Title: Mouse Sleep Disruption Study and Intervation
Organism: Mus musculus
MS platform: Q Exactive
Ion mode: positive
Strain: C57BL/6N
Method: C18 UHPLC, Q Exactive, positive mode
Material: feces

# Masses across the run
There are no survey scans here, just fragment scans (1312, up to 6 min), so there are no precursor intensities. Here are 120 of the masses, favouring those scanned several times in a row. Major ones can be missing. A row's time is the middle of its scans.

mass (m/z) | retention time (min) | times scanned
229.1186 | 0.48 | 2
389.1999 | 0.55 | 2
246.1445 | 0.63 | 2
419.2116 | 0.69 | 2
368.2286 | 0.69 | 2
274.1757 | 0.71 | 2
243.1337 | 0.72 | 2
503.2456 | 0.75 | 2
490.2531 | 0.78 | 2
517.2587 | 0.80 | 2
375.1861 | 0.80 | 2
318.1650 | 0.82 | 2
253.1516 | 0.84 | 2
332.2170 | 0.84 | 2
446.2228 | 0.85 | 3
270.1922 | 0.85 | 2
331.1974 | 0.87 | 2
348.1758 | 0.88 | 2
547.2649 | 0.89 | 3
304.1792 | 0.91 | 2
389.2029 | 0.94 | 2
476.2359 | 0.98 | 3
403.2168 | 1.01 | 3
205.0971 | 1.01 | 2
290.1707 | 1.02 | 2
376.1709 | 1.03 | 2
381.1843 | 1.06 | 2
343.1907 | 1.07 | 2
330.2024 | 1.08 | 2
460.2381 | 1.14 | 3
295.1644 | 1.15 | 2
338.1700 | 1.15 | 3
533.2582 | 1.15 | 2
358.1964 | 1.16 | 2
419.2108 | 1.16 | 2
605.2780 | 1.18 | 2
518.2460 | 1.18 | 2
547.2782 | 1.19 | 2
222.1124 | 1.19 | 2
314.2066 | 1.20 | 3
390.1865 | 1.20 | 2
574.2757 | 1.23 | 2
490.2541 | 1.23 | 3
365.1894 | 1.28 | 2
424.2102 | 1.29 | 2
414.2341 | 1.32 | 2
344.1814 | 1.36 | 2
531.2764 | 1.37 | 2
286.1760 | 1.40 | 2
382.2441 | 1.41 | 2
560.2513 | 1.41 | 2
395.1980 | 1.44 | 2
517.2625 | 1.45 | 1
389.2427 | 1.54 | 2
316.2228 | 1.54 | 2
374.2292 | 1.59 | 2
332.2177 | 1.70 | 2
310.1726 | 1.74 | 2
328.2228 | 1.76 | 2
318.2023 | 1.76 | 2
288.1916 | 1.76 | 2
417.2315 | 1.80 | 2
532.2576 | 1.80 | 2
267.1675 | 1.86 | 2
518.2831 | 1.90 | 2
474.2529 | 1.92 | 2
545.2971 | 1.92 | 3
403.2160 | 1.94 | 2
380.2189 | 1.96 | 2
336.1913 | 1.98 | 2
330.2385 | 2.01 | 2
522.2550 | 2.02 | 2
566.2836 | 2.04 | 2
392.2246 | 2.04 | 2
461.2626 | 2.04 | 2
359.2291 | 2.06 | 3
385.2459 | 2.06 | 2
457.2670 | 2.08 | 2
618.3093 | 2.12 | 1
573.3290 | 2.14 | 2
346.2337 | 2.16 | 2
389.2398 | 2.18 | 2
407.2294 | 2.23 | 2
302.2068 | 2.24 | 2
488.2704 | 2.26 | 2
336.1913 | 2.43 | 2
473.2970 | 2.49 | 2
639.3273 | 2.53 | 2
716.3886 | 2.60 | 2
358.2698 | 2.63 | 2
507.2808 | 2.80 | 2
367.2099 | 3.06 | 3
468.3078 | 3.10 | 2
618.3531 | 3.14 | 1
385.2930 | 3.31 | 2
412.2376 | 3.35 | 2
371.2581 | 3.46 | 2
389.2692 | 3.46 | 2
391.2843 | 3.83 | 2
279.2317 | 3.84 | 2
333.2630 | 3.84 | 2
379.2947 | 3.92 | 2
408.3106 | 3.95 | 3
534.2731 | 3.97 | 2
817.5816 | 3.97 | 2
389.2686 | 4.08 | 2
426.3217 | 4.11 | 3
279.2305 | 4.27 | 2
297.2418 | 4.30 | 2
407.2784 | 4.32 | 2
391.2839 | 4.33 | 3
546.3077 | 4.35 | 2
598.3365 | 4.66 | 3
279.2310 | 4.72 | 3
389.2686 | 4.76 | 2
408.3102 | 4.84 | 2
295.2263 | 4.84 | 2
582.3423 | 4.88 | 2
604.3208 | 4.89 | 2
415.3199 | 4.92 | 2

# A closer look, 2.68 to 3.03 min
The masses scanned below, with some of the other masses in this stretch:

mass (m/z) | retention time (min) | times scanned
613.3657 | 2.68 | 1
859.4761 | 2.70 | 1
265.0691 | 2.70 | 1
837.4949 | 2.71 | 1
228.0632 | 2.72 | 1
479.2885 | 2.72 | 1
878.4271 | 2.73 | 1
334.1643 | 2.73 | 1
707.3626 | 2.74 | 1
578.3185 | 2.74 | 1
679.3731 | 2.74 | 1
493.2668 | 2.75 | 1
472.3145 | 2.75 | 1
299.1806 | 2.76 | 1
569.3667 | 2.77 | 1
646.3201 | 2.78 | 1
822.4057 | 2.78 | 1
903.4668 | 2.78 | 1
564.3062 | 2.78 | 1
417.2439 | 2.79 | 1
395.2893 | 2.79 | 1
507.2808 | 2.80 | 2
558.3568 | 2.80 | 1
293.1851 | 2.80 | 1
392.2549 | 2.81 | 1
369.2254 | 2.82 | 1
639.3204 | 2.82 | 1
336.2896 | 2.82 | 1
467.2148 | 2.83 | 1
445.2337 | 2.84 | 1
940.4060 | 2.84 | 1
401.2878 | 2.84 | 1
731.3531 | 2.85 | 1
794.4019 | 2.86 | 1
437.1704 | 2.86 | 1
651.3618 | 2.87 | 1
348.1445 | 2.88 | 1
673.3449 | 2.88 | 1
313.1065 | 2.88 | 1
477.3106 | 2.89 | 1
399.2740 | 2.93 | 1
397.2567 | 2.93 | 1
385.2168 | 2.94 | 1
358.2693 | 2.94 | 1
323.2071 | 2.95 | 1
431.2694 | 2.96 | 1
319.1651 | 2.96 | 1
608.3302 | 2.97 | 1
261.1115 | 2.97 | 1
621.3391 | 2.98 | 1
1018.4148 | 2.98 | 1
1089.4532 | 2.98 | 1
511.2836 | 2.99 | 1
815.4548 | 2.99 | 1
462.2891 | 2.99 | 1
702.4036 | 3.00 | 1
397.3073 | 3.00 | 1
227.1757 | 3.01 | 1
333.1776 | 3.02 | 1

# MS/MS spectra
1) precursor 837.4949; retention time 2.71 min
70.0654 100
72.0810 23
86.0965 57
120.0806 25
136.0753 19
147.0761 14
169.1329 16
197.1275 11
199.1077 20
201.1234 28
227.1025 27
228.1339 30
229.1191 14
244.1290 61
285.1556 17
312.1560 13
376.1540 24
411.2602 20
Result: By mass alone: 147.0761 C5H11N2O3+, 86.0965 C5H12N+, 72.0810 C4H10N+, 70.0654 C4H8N+. Commonly read as 86.0965 (leucine or isoleucine immonium), 70.0654 (proline immonium), though other structures fit.

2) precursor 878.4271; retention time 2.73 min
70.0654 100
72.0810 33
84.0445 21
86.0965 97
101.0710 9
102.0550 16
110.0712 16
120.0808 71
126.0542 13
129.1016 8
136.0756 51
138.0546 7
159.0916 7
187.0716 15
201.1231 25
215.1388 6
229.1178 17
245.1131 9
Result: By mass alone: 159.0916 C10H11N2+, 102.0550 C4H8NO2+, 101.0710 C4H9N2O+, 86.0965 C5H12N+, 84.0445 C4H6NO+, 72.0810 C4H10N+, 70.0654 C4H8N+. Commonly read as 86.0965 (leucine or isoleucine immonium), 84.0445 (glutamate or glutamine fragment), 70.0654 (proline immonium), though other structures fit.

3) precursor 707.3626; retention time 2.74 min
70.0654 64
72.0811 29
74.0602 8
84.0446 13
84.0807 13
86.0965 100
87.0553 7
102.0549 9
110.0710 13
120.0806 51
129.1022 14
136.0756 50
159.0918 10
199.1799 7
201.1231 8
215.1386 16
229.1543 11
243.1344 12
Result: By mass alone: 159.0918 C10H11N2+, 110.0710 C5H8N3+, 102.0549 C4H8NO2+, 87.0553 C3H7N2O+, 86.0965 C5H12N+, 84.0807 C5H10N+, 84.0446 C4H6NO+, 74.0602 C3H8NO+, 72.0811 C4H10N+, 70.0654 C4H8N+. Commonly read as 86.0965 (leucine or isoleucine immonium), 70.0654 (proline immonium), though other structures fit.

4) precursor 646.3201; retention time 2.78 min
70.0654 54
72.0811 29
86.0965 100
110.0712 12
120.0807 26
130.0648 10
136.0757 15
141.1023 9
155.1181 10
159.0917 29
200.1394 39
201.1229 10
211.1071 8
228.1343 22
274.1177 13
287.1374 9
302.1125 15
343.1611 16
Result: By mass alone: 159.0917 C10H11N2+, 155.1181 C8H15N2O+, 130.0648 C9H8N+, 86.0965 C5H12N+, 72.0811 C4H10N+, 70.0654 C4H8N+. Commonly read as 159.0917 (tryptophan immonium), 86.0965 (leucine or isoleucine immonium), 70.0654 (proline immonium), though other structures fit.

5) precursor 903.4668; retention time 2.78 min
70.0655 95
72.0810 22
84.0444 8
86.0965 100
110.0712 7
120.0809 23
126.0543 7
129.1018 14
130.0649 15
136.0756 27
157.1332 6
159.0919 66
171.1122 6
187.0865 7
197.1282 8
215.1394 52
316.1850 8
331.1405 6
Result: By mass alone: 159.0919 C10H11N2+, 130.0649 C9H8N+, 86.0965 C5H12N+, 84.0444 C4H6NO+, 72.0810 C4H10N+, 70.0655 C4H8N+. Commonly read as 159.0919 (tryptophan immonium), 86.0965 (leucine or isoleucine immonium), 70.0655 (proline immonium), though other structures fit.

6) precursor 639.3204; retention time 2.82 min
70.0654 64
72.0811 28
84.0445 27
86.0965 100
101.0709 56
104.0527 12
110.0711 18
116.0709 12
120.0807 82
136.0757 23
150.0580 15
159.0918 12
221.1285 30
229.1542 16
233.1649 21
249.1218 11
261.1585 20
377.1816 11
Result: Likely formula C30H46N4O11 ([M+H]+, ion C30H47N4O11+). A better scan would help confirm this.
Structure candidates for C30H46N4O11 [M+H]+, most likely first: CC(C)CC(NC(=O)C(NCC(=O)C(O)C(O)C(O)CO)C(C)O)C(=O)NC(Cc1ccccc1)C(=O)N1CCCC1C(=O)O (in silico) 0.09 | CCC(C)C(NC(=O)C(NCC(=O)C(O)C(O)C(O)CO)C(C)O)C(=O)NC(Cc1ccccc1)C(=O)N1CCCC1C(=O)O (in silico) 0.08 | not listed 0.83
Peaks: 70.0654 C4H8N+ | 72.0811 C4H10N+ | 84.0445 C4H6NO+ | 86.0965 C5H12N+ | 101.0709 C4H9N2O+ | 110.0711 C5H8N3+ | 116.0709 C5H10NO2+ | 136.0757 C8H10NO+ | 159.0918 C10H11N2+ | 221.1285 C12H17N2O2+ | 229.1542 C11H21N2O3+ | 233.1649 C14H21N2O+ | 249.1218 C13H17N2O3+ | 261.1585 C15H21N2O2+

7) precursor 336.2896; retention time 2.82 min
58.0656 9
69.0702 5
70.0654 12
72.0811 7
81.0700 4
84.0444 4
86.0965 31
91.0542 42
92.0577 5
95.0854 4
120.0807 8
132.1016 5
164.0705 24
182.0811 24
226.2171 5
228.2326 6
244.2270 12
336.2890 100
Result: Likely formula C21H38NO2 ([M]+, ion C21H38NO2+).
Structure candidates for C21H38NO2 [M]+, most likely first: C[N+](C)(CCCCCCCCCCC(O)CO)Cc1ccccc1 (in silico) 0.20 | not listed 0.80
Peaks: 58.0656 C3H8N+ | 69.0702 C5H9+ | 70.0654 C4H8N+ | 72.0811 C4H10N+ | 81.0700 C6H9+ | 84.0444 C4H6NO+ | 86.0965 C5H12N+ | 91.0542 C7H7+ | 95.0854 C7H11+ | 132.1016 C6H14NO2+ | 226.2171 C14H28NO+ (C7H10O lost) | 228.2326 C14H30NO+ (C7H8O lost) | 244.2270 C14H30NO2+ (C7H8 lost) | 336.2890 C21H38NO2+ (precursor)

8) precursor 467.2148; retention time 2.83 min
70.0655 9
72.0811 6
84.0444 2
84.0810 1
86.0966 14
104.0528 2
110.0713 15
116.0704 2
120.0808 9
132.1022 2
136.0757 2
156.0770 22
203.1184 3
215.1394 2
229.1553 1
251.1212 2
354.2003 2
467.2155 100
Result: Composition C24H32N2NaO6+; not identified further. Class: Phenols. This ion alone may not settle the call.
Peaks: 70.0655 C4H8N+ | 72.0811 C4H10N+ | 84.0444 C4H6NO+ | 84.0810 C5H10N+ | 86.0966 C5H12N+ | 116.0704 C5H10NO2+ | 132.1022 C6H14NO2+ | 136.0757 C8H10NO+ | 203.1184 C12H15N2O+ | 467.2155 C24H32N2NaO6+ (precursor)

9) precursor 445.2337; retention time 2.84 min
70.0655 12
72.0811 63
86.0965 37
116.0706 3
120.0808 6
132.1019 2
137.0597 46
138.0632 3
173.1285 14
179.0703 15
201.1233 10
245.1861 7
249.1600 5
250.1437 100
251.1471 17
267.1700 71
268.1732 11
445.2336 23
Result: [M+H]+ of C24H32N2O6; best candidate, uncertain: JBIR-94, COc1cc(CCC(=O)NCCCCNC(=O)CCc2ccc(O)c(OC)c2)ccc1O. Class: Phenols.
Structure candidates for C24H32N2O6 [M+H]+, most likely first: JBIR-94, COc1cc(CCC(=O)NCCCCNC(=O)CCc2ccc(O)c(OC)c2)ccc1O 0.62 | COc1ccc(CCC(=O)NCCCCNC(=O)CCc2ccc(OC)c(O)c2)cc1O (in silico) 0.03 | not listed 0.35
Peaks: 70.0655 C4H8N+ | 72.0811 C4H10N+ | 86.0965 C5H12N+ | 137.0597 C8H9O2+ | 173.1285 C8H17N2O2+ | 179.0703 C10H11O3+ | 201.1233 C9H17N2O3+ | 245.1861 C12H25N2O3+ | 249.1600 C14H21N2O2+ (C10H12O4 lost) | 250.1437 C14H20NO3+ (C10H13NO3 lost) | 267.1700 C14H23N2O3+ (C10H10O3 lost) | 445.2336 C24H33N2O6+ (precursor)

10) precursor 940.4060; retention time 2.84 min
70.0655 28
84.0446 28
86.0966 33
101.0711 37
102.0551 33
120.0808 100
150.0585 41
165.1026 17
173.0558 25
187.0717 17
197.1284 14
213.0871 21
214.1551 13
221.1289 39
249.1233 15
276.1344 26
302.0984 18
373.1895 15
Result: By mass alone: 102.0551 C4H8NO2+, 101.0711 C4H9N2O+, 86.0966 C5H12N+, 84.0446 C4H6NO+, 70.0655 C4H8N+. Commonly read as 86.0966 (leucine or isoleucine immonium), 84.0446 (glutamate or glutamine fragment), 70.0655 (proline immonium), though other structures fit.

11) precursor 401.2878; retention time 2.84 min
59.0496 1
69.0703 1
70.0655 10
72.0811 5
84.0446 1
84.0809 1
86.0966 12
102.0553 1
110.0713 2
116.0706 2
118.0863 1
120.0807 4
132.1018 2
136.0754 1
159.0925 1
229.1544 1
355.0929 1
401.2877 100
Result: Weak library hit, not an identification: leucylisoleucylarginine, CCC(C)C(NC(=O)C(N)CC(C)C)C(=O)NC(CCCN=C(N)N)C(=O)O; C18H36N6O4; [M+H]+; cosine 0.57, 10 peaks. By mass alone: 118.0863 C5H12NO2+, 116.0706 C5H10NO2+, 86.0966 C5H12N+, 84.0809 C5H10N+, 84.0446 C4H6NO+, 72.0811 C4H10N+, 70.0655 C4H8N+, 69.0703 C5H9+, 59.0496 C3H7O+. Commonly read as 86.0966 (leucine or isoleucine immonium), 70.0655 (proline immonium), though other structures fit.

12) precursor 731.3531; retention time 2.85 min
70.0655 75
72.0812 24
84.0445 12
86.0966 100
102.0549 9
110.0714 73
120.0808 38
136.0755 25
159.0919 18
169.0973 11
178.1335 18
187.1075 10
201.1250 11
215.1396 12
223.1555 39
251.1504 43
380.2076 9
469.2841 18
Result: Best ion formula, uncertain: C34H51N8O8S+.
Peaks: 70.0655 C4H8N+ | 72.0812 C4H10N+ | 84.0445 C4H6NO+ | 86.0966 C5H12N+ | 102.0549 C4H8NO2+ | 110.0714 C5H8N3+ | 136.0755 C8H10NO+ | 159.0919 C10H11N2+ | 178.1335 C10H16N3+ | 187.1075 C8H15N2O3+ | 201.1250 C12H15N3+• | 215.1396 C10H19N2O3+ | 223.1555 C11H19N4O+ | 251.1504 C12H19N4O2+

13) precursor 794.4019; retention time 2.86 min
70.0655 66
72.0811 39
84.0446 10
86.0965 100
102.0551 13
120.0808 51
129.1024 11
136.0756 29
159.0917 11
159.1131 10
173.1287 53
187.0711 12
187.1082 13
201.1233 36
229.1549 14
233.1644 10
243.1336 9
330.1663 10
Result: By mass alone: 159.0917 C10H11N2+, 129.1024 C6H13N2O+, 102.0551 C4H8NO2+, 86.0965 C5H12N+, 84.0446 C4H6NO+, 72.0811 C4H10N+, 70.0655 C4H8N+. Commonly read as 86.0965 (leucine or isoleucine immonium), 70.0655 (proline immonium), though other structures fit.

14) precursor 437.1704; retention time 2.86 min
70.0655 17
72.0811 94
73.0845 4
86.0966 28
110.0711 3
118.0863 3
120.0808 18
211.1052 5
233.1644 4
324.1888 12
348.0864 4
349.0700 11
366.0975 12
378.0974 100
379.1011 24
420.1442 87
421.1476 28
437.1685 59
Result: Best ion formula, uncertain: C24H25N2O6+.
Peaks: 70.0655 C4H8N+ | 72.0811 C4H10N+ | 86.0966 C5H12N+ | 349.0700 C20H13O6+ (C4H12N2 lost) | 366.0975 C20H16NO6+ (C4H9N lost) | 378.0974 C21H16NO6+ (C3H9N lost) | 420.1442 C24H22NO6+ (NH3 lost) | 437.1685 C24H25N2O6+ (precursor)

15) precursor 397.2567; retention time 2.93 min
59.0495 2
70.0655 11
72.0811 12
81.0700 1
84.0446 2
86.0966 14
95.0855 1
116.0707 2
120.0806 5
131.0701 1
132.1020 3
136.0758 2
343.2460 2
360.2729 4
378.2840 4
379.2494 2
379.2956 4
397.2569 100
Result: By mass alone: 136.0758 C8H10NO+, 116.0707 C5H10NO2+, 95.0855 C7H11+, 86.0966 C5H12N+, 84.0446 C4H6NO+, 81.0700 C6H9+, 72.0811 C4H10N+, 70.0655 C4H8N+, 59.0495 C3H7O+. Commonly read as 136.0758 (tyrosine immonium), 86.0966 (leucine or isoleucine immonium), 70.0655 (proline immonium), though other structures fit.

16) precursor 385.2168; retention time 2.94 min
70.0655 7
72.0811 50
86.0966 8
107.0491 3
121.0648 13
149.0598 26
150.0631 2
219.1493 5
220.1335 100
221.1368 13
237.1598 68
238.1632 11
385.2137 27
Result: By mass alone: 86.0966 C5H12N+, 72.0811 C4H10N+, 70.0655 C4H8N+.

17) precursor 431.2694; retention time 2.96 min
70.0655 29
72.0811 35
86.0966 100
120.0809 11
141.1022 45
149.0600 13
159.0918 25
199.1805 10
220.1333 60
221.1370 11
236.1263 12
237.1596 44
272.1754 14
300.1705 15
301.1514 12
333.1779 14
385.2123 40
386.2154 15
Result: By mass alone: 159.0918 C10H11N2+, 86.0966 C5H12N+, 72.0811 C4H10N+, 70.0655 C4H8N+. Commonly read as 159.0918 (tryptophan immonium), 86.0966 (leucine or isoleucine immonium), 70.0655 (proline immonium), though other structures fit.

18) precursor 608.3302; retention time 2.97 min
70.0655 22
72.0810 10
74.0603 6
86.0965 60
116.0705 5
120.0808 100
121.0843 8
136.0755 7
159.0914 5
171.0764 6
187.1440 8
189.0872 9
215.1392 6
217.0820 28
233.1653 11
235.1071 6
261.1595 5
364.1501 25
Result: By mass alone: 171.0764 C7H11N2O3+, 116.0705 C5H10NO2+, 86.0965 C5H12N+, 74.0603 C3H8NO+, 72.0810 C4H10N+, 70.0655 C4H8N+. Commonly read as 86.0965 (leucine or isoleucine immonium), 70.0655 (proline immonium), though other structures fit.

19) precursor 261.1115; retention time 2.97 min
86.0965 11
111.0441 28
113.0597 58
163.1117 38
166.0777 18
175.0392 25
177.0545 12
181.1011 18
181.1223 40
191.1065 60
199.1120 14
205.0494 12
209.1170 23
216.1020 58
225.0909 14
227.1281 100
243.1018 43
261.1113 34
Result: Neutral losses: H2O to 243.1018, 2 H2O to 225.0909, C4H8 to 205.0494. By mass alone: 86.0965 C5H12N+.

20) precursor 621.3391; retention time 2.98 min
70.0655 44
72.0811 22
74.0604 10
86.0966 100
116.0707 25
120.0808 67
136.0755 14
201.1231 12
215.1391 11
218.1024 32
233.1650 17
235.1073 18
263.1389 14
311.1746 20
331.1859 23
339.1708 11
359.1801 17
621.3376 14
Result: Best ion formula, uncertain: C31H46N6NaO6+. This ion alone may not settle the call.
Peaks: 70.0655 C4H8N+ | 72.0811 C4H10N+ | 74.0604 C3H8NO+ | 86.0966 C5H12N+ | 116.0707 C5H10NO2+ | 136.0755 C8H10NO+ | 201.1231 C9H17N2O3+ | 215.1391 C10H19N2O3+ | 233.1650 C14H21N2O+ | 235.1073 C12H15N2O3+ | 263.1389 C14H19N2O3+ | 621.3376 C31H46N6NaO6+ (precursor)

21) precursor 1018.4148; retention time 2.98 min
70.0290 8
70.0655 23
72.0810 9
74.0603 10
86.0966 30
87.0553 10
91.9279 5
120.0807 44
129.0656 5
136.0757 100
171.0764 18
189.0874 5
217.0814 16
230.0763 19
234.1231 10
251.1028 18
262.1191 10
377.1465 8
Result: Best ion formula, uncertain: C48H60N9O16+.
Peaks: 70.0290 C3H4NO+ | 70.0655 C4H8N+ | 72.0810 C4H10N+ | 74.0603 C3H8NO+ | 86.0966 C5H12N+ | 87.0553 C3H7N2O+ | 129.0656 C5H9N2O2+ | 136.0757 C8H10NO+ | 171.0764 C7H11N2O3+ | 217.0814 C8H13N2O5+ | 230.0763 C8H12N3O5+ | 234.1231 C12H16N3O2+ | 262.1191 C13H16N3O3+

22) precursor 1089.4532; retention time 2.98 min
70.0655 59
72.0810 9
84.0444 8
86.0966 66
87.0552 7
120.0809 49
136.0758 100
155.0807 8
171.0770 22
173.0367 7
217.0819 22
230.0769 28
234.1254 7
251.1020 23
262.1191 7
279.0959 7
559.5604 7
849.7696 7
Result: By mass alone: 136.0758 C8H10NO+, 87.0552 C3H7N2O+, 86.0966 C5H12N+, 84.0444 C4H6NO+, 72.0810 C4H10N+, 70.0655 C4H8N+. Commonly read as 136.0758 (tyrosine immonium), 86.0966 (leucine or isoleucine immonium), 70.0655 (proline immonium), though other structures fit.

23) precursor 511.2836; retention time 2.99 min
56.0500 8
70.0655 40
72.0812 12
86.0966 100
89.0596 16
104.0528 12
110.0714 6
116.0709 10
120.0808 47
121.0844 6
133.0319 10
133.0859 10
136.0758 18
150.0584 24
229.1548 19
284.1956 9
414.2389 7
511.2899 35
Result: By mass alone: 136.0758 C8H10NO+, 116.0709 C5H10NO2+, 89.0596 C4H9O2+, 86.0966 C5H12N+, 72.0812 C4H10N+, 70.0655 C4H8N+, 56.0500 C3H6N+. Commonly read as 136.0758 (tyrosine immonium), 89.0596 (polyethylene glycol unit), 86.0966 (leucine or isoleucine immonium), though other structures fit.

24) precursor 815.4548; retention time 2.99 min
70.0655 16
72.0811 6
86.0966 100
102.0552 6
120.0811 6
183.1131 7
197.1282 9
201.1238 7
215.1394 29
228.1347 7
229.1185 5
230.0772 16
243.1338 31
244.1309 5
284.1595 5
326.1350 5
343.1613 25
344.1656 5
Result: By mass alone: 102.0552 C4H8NO2+, 86.0966 C5H12N+, 72.0811 C4H10N+, 70.0655 C4H8N+. Commonly read as 70.0655 (proline immonium), though other structures fit.

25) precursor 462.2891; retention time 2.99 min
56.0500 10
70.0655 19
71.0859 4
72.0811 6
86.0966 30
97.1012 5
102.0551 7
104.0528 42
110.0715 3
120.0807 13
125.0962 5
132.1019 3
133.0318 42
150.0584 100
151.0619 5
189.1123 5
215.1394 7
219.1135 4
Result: Best ion formula, uncertain: C23H44NO6S+.
Peaks: 56.0500 C3H6N+ | 70.0655 C4H8N+ | 72.0811 C4H10N+ | 86.0966 C5H12N+ | 97.1012 C7H13+ | 102.0551 C4H8NO2+ | 104.0528 C4H10NS+ | 125.0962 C8H13O+ | 133.0318 C5H9O2S+ | 150.0584 C5H12NO2S+ | 189.1123 C9H17O4+

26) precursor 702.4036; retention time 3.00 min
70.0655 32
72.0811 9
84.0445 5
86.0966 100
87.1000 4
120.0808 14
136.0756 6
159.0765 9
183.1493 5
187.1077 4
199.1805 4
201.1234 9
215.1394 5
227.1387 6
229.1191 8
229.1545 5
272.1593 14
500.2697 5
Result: By mass alone: 86.0966 C5H12N+, 72.0811 C4H10N+, 70.0655 C4H8N+. Commonly read as 86.0966 (leucine or isoleucine immonium), 70.0655 (proline immonium), though other structures fit.

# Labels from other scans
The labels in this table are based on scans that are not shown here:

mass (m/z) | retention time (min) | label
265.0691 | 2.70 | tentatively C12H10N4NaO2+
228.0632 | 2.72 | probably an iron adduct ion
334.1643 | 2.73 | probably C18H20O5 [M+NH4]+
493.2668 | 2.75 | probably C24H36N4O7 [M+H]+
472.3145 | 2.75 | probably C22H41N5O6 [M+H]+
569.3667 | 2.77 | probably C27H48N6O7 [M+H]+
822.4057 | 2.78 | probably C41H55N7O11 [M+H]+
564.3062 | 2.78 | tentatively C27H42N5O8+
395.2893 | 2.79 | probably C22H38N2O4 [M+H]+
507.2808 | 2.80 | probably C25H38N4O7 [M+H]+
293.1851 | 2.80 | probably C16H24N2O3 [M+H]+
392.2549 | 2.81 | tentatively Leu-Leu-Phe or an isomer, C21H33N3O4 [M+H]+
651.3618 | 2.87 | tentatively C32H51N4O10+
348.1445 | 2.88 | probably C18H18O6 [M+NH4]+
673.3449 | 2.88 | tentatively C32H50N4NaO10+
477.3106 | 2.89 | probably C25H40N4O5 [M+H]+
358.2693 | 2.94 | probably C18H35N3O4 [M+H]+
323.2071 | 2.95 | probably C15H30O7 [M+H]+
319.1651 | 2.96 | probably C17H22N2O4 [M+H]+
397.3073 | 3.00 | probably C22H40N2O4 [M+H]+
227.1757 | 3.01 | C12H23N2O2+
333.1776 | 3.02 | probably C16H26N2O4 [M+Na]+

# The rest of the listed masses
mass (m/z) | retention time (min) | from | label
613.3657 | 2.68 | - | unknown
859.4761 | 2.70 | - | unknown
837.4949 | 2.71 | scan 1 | unknown
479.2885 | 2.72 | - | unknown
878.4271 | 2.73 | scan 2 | unknown
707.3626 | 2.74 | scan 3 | unknown
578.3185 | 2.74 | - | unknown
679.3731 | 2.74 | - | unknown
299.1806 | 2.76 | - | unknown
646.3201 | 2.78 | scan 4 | unknown
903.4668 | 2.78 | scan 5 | unknown
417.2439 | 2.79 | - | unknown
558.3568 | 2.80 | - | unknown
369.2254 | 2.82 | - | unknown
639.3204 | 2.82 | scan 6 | probably C30H46N4O11 [M+H]+
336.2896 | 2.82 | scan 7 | probably C21H38NO2 [M]+
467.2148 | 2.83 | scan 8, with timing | probably [M+Na]+ of the molecule that gives 445.2337 (tentatively JBIR-94)
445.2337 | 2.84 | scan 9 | tentatively JBIR-94, C24H32N2O6 [M+H]+
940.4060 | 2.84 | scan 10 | unknown
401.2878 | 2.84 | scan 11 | unknown
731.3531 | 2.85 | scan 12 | tentatively C34H51N8O8S+
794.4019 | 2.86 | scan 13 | unknown
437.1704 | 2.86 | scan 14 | tentatively C24H25N2O6+
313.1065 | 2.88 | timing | probably [M+H-H2O]+ of the molecule that gives 348.1445 (C18H18O6)
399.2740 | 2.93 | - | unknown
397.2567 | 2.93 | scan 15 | unknown
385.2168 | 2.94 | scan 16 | unknown
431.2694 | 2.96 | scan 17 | unknown
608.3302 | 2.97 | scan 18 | unknown
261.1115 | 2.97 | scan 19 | unknown
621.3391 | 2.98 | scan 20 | tentatively C31H46N6NaO6+
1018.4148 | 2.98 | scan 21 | tentatively C48H60N9O16+
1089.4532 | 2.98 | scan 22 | unknown
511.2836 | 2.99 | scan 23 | unknown
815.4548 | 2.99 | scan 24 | unknown
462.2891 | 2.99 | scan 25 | tentatively C23H44NO6S+
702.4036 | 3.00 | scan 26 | unknown

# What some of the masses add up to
- At 2.84 min, 2 masses probably come from one molecule, tentatively JBIR-94 (C24H32N2O6): 445.2337 [M+H]+ and 467.2148 [M+Na]+.
- At 2.88 min, 2 masses probably come from one molecule, C18H18O6: 348.1445 [M+NH4]+ and 313.1065 [M+H-H2O]+.